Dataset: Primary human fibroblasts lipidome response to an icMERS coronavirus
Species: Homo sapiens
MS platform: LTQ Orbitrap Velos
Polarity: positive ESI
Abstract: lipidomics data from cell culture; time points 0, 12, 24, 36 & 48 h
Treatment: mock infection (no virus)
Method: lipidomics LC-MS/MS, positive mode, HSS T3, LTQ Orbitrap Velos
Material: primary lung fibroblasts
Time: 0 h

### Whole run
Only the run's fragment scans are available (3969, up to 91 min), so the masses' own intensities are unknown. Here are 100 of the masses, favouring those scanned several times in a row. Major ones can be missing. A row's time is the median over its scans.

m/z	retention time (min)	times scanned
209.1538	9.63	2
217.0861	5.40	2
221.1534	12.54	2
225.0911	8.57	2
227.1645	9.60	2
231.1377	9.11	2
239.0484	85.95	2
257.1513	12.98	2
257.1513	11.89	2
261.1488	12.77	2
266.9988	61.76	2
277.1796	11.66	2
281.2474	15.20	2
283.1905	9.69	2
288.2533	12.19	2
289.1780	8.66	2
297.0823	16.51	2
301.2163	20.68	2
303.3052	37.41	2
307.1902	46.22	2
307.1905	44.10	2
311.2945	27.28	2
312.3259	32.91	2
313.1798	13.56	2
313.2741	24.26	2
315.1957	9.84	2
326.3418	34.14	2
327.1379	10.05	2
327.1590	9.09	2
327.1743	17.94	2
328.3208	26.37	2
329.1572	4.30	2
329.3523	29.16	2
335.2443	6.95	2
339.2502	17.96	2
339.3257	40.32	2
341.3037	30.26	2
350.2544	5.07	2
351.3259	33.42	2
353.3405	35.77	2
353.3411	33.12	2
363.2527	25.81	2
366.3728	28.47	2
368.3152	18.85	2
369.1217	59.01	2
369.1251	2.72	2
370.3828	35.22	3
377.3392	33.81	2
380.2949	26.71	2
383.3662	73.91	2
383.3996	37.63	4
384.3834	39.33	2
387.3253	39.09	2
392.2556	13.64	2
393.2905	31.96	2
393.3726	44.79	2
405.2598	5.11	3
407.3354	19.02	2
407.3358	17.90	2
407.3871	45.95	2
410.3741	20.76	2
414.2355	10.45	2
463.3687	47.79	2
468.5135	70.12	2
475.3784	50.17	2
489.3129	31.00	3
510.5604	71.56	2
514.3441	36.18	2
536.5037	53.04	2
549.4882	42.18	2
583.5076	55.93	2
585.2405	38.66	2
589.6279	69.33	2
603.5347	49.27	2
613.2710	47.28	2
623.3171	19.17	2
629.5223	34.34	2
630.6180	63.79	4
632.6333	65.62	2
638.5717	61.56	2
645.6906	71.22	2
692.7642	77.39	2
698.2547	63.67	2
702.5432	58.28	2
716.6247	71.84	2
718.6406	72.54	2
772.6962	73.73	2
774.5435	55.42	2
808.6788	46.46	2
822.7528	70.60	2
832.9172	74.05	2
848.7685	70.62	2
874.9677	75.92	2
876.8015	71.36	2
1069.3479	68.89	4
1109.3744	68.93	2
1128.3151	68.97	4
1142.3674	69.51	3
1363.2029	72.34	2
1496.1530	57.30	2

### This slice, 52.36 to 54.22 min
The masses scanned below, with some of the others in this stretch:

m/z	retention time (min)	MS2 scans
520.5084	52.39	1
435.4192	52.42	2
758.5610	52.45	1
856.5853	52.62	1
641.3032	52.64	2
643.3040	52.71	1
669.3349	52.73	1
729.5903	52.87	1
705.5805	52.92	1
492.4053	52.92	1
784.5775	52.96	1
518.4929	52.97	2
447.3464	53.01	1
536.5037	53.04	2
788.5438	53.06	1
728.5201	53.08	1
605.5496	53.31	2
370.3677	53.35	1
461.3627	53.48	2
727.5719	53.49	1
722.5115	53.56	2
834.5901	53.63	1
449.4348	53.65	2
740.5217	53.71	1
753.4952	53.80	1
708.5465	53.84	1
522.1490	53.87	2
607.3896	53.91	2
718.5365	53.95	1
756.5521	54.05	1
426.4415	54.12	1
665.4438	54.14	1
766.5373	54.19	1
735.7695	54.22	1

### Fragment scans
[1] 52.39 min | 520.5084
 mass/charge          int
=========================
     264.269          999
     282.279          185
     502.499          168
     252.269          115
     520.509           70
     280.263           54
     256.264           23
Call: Cer 18:1;O2/16:0, C34H67NO3, [M+H-H2O]+; ceramide by its class-specific fragments.
Peak assignments: m/z 252.269 C17H34N+; m/z 264.269 C18H34N+; m/z 280.263 C18H34NO+; m/z 282.279 C18H36NO+; m/z 502.499 C34H64NO+; m/z 520.509 C34H66NO2+ precursor

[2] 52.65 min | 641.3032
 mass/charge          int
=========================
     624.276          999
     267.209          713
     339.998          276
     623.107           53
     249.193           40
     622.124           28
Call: Tentative formulas, best first: C32H46N2NaO10+ 0.45; C35H43F2N2O7+ 0.13. Precursor loses NH3 to 624.276.

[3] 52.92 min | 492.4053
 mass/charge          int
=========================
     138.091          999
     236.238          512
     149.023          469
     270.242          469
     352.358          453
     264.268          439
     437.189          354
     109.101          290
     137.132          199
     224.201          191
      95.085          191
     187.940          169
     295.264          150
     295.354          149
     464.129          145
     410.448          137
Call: Tentative composition C30H54NO4+. This scan alone may not settle the call. Confidence 0.81.
Peak assignments: m/z 95.085 C7H11+; m/z 109.101 C8H13+; m/z 137.132 C10H17+; m/z 138.091 C8H12NO+; m/z 149.023 C8H5O3+; m/z 224.201 C14H26NO+; m/z 236.238 C16H30N+; m/z 264.268 C18H34N+; m/z 270.242 C16H32NO2+; m/z 295.264 C19H35O2+; m/z 352.358 C23H46NO+

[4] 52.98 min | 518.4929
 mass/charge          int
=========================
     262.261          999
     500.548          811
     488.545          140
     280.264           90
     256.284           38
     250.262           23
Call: Composition C34H64NO2+; not identified further. This scan alone may not settle the call. Some main peaks are unassigned, so the spectrum may be mixed.

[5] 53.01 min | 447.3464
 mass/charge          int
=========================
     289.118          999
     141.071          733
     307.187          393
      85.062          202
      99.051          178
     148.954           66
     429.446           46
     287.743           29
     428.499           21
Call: Tentative composition C28H47O4+. This scan alone may not settle the call. Some main peaks are unassigned, so the spectrum may be mixed.

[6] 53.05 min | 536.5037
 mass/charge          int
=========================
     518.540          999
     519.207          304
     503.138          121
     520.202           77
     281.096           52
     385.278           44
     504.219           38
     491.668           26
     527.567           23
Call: Reads as siloxane background ion. This scan alone may not settle the call. Confidence 0.93.

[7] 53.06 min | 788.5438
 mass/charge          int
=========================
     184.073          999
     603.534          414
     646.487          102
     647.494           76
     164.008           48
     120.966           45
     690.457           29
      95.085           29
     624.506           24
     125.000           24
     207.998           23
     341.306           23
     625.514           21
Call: Fragments are those of a phosphatidylserine. Mass fits PS 36:2, C42H78NO10P, as [M+H]+.
Peak assignments: m/z 603.534 C39H71O4+

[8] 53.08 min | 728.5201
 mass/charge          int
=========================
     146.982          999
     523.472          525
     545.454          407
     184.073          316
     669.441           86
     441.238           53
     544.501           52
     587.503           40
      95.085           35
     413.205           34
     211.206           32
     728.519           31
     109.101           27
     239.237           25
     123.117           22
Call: Ion C38H76NNaO8P+, likely [M+Na]+ of C38H76NO8P; structure open. Confidence 0.89. Class: Glycerophospholipids.
Peak assignments: m/z 146.982 C2H5NaO4P+; m/z 441.238 C21H39NaO6P+; m/z 523.472 C33H63O4+; m/z 728.519 C38H76NNaO8P+ precursor

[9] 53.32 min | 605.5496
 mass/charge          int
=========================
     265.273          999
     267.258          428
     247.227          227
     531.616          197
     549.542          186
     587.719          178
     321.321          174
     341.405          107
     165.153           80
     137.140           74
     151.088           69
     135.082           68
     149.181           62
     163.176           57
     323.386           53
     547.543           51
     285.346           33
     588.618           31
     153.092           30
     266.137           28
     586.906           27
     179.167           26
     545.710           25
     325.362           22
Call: Tentative composition C39H73O4+.

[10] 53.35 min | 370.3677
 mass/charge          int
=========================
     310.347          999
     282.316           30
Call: Composition C23H48NO2+; not identified further. Confidence 1.00.
Peak assignments: m/z 310.347 C21H44N+

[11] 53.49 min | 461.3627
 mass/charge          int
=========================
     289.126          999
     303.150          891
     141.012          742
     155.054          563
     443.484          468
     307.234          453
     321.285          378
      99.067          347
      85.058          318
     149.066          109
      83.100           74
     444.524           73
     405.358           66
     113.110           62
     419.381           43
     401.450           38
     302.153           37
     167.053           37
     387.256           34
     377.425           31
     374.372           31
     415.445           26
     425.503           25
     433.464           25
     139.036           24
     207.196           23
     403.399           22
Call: Composition C29H49O4+; not identified further. This scan alone may not settle the call. Some main peaks are unassigned, so the spectrum may be mixed.

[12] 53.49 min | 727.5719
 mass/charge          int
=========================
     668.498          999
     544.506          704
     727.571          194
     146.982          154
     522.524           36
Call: Ion C39H81N2NaO6P+, likely [M+Na]+ of C39H81N2O6P; structure open. Confidence 0.94.
Peak assignments: m/z 146.982 C2H5NaO4P+; m/z 544.506 C34H67NNaO2+; m/z 668.498 C36H72NNaO6P+; m/z 727.571 C39H81N2NaO6P+ precursor

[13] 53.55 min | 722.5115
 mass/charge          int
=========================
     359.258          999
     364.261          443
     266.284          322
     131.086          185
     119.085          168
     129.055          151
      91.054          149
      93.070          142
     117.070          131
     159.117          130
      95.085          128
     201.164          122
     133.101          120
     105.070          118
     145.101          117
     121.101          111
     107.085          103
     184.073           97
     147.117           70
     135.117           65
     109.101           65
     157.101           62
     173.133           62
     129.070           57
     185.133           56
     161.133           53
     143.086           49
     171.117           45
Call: [M+H]+ of PE O-36:6, C41H72NO7P; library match, given at the level the spectrum supports.
Peak assignments: m/z 91.054 C7H7+; m/z 93.070 C7H9+; m/z 95.085 C7H11+; m/z 105.070 C8H9+; m/z 107.085 C8H11+; m/z 109.101 C8H13+; m/z 117.070 C9H9+; m/z 119.085 C9H11+; m/z 121.101 C9H13+; m/z 129.055 C6H9O3+; m/z 129.070 C10H9+; m/z 131.086 C10H11+; m/z 133.101 C10H13+; m/z 135.117 C10H15+; m/z 143.086 C11H11+; m/z 145.101 C11H13+; m/z 147.117 C11H15+; m/z 157.101 C12H13+; m/z 159.117 C12H15+; m/z 161.133 C12H17+; m/z 171.117 C13H15+; m/z 173.133 C13H17+; m/z 184.073 C5H15NO4P+; m/z 185.133 C14H17+; m/z 201.164 C15H21+; m/z 266.284 C18H36N+; m/z 359.258 C23H35O3+; m/z 364.261 C18H39NO4P+

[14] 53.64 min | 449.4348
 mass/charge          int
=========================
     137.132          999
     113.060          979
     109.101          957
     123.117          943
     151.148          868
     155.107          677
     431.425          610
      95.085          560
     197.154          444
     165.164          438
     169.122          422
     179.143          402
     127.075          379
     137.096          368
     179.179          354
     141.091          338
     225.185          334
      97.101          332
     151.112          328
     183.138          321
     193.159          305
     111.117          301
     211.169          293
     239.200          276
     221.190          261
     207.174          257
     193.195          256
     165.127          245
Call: The ion is best explained as C30H57O2+.
Peak assignments: m/z 95.085 C7H11+; m/z 97.101 C7H13+; m/z 109.101 C8H13+; m/z 111.117 C8H15+; m/z 113.060 C6H9O2+; m/z 123.117 C9H15+; m/z 127.075 C7H11O2+; m/z 137.096 C9H13O+; m/z 137.132 C10H17+; m/z 141.091 C8H13O2+; m/z 151.112 C10H15O+; m/z 151.148 C11H19+; m/z 155.107 C9H15O2+; m/z 165.127 C11H17O+; m/z 165.164 C12H21+; m/z 169.122 C10H17O2+; m/z 179.143 C12H19O+; m/z 179.179 C13H23+; m/z 183.138 C11H19O2+; m/z 193.159 C13H21O+; m/z 193.195 C14H25+; m/z 197.154 C12H21O2+; m/z 207.174 C14H23O+; m/z 211.169 C13H23O2+; m/z 221.190 C15H25O+; m/z 225.185 C14H25O2+; m/z 239.200 C15H27O2+; m/z 431.425 C30H55O+

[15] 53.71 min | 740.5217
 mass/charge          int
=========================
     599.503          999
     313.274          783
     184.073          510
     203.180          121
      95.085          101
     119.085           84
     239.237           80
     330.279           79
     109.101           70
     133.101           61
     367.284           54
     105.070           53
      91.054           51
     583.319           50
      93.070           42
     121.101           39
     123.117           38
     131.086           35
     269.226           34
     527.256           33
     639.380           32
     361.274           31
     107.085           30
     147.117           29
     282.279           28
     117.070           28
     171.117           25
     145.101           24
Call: Composition C41H75NO8P+; not identified further. Confidence 1.00.
Peak assignments: m/z 91.054 C7H7+; m/z 93.070 C7H9+; m/z 95.085 C7H11+; m/z 105.070 C8H9+; m/z 109.101 C8H13+; m/z 119.085 C9H11+; m/z 133.101 C10H13+; m/z 184.073 C5H15NO4P+; m/z 203.180 C15H23+; m/z 239.237 C16H31O+; m/z 313.274 C19H37O3+; m/z 330.279 C22H36NO+; m/z 367.284 C22H39O4+; m/z 599.503 C39H67O4+

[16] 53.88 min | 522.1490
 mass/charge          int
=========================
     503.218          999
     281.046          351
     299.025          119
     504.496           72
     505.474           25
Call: Reads as siloxane background ion. This scan alone may not settle the call. Confidence 0.93.

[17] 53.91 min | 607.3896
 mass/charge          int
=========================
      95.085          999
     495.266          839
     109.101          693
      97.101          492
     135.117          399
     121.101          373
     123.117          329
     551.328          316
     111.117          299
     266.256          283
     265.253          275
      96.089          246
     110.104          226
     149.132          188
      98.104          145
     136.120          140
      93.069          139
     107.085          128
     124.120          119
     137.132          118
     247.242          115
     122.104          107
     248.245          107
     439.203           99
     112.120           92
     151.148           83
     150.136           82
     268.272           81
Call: Ion C38H56O4P+, likely [M+H]+ of C38H55O4P; structure open. This scan alone may not settle the call. Confidence 0.80.
Peak assignments: m/z 93.069 C7H9+; m/z 95.085 C7H11+; m/z 97.101 C7H13+; m/z 107.085 C8H11+; m/z 109.101 C8H13+; m/z 111.117 C8H15+; m/z 121.101 C9H13+; m/z 123.117 C9H15+; m/z 135.117 C10H15+; m/z 137.132 C10H17+; m/z 149.132 C11H17+; m/z 151.148 C11H19+; m/z 247.242 C18H31+; m/z 265.253 C18H33O+; m/z 439.203 C26H32O4P+; m/z 495.266 C30H40O4P+; m/z 551.328 C34H48O4P+
Structure candidates for C38H55O4P [M+H]+, most likely first: CC(C)(C)c1ccc(OP(=O)(Oc2ccc(C(C)(C)C)cc2C(C)(C)C)Oc2ccc(C(C)(C)C)cc2C(C)(C)C)cc1 (in silico): 11%; (2-tert-butylphenyl) bis(2,4-ditert-butylphenyl) phosphate, CC(C)(C)c1ccc(OP(=O)(Oc2ccccc2C(C)(C)C)Oc2ccc(C(C)(C)C)cc2C(C)(C)C)c(C(C)(C)C)c1: 3%; something else: 86%

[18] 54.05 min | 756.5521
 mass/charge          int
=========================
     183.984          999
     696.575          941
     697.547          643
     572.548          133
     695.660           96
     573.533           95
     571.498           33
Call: Tentative composition C42H79NO8P+. This scan alone may not settle the call.

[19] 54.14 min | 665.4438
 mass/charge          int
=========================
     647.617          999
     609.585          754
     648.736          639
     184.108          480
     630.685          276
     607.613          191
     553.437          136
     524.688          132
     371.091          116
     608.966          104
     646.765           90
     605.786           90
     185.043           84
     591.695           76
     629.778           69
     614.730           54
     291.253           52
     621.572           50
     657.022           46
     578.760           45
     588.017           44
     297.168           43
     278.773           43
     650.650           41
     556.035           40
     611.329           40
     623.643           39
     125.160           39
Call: Ion C39H58FN4O4+, likely [M+H]+ of C39H57FN4O4; structure open. Some main peaks are unassigned, so the spectrum may be mixed.

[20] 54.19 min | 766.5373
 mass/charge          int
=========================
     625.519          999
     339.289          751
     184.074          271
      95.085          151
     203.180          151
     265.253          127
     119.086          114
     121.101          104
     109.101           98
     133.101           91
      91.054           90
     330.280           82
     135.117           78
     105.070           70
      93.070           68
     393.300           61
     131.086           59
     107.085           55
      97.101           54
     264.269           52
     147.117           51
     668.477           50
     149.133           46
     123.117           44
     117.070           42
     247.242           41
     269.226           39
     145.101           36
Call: Composition C43H77NO8P+; not identified further. Confidence 1.00. Class: Glycerophospholipids.
Peak assignments: m/z 91.054 C7H7+; m/z 93.070 C7H9+; m/z 95.085 C7H11+; m/z 97.101 C7H13+; m/z 105.070 C8H9+; m/z 107.085 C8H11+; m/z 109.101 C8H13+; m/z 117.070 C9H9+; m/z 119.086 C9H11+; m/z 121.101 C9H13+; m/z 123.117 C9H15+; m/z 131.086 C10H11+; m/z 133.101 C10H13+; m/z 135.117 C10H15+; m/z 147.117 C11H15+; m/z 149.133 C11H17+; m/z 184.074 C5H15NO4P+; m/z 203.180 C15H23+; m/z 247.242 C18H31+; m/z 264.269 C18H34N+; m/z 265.253 C18H33O+; m/z 330.280 C22H36NO+; m/z 339.289 C21H39O3+; m/z 393.300 C24H41O4+; m/z 625.519 C41H69O4+

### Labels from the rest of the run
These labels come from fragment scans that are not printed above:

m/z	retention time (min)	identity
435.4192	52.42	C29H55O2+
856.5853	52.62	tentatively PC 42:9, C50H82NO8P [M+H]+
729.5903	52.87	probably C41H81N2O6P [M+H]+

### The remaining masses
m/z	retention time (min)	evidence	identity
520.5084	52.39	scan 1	Cer 18:1;O2/16:0, C34H67NO3 [M+H-H2O]+
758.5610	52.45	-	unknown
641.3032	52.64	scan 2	unknown
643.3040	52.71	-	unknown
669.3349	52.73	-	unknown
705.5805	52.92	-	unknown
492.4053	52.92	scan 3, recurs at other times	tentatively C30H54NO4+ (perhaps background, or a peak's tail)
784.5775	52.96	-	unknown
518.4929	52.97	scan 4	probably C34H64NO2+ (the spectrum may be mixed)
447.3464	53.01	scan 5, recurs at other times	tentatively C28H47O4+ (the spectrum may be mixed) (perhaps background, or a peak's tail)
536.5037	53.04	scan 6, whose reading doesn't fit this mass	unknown
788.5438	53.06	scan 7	PS 36:2, C42H78NO10P [M+H]+
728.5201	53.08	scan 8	probably C38H76NO8P [M+Na]+
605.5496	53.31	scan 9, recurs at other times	tentatively C39H73O4+ (perhaps background, or a peak's tail)
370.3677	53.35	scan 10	C23H48NO2+
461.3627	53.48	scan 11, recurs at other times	probably C29H49O4+ (the spectrum may be mixed) (perhaps background, or a peak's tail)
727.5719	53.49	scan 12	probably C39H81N2O6P [M+Na]+
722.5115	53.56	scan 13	putatively PE O-36:6, C41H72NO7P [M+H]+
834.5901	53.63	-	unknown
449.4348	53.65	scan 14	C30H57O2+
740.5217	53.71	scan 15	C41H75NO8P+
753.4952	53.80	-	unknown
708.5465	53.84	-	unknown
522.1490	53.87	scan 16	probably a siloxane background ion
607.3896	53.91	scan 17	probably C38H55O4P [M+H]+
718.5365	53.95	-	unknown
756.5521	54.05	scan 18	tentatively C42H79NO8P+
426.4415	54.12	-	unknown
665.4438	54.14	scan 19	probably C39H57FN4O4 [M+H]+ (the spectrum may be mixed)
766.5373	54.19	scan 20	C43H77NO8P+
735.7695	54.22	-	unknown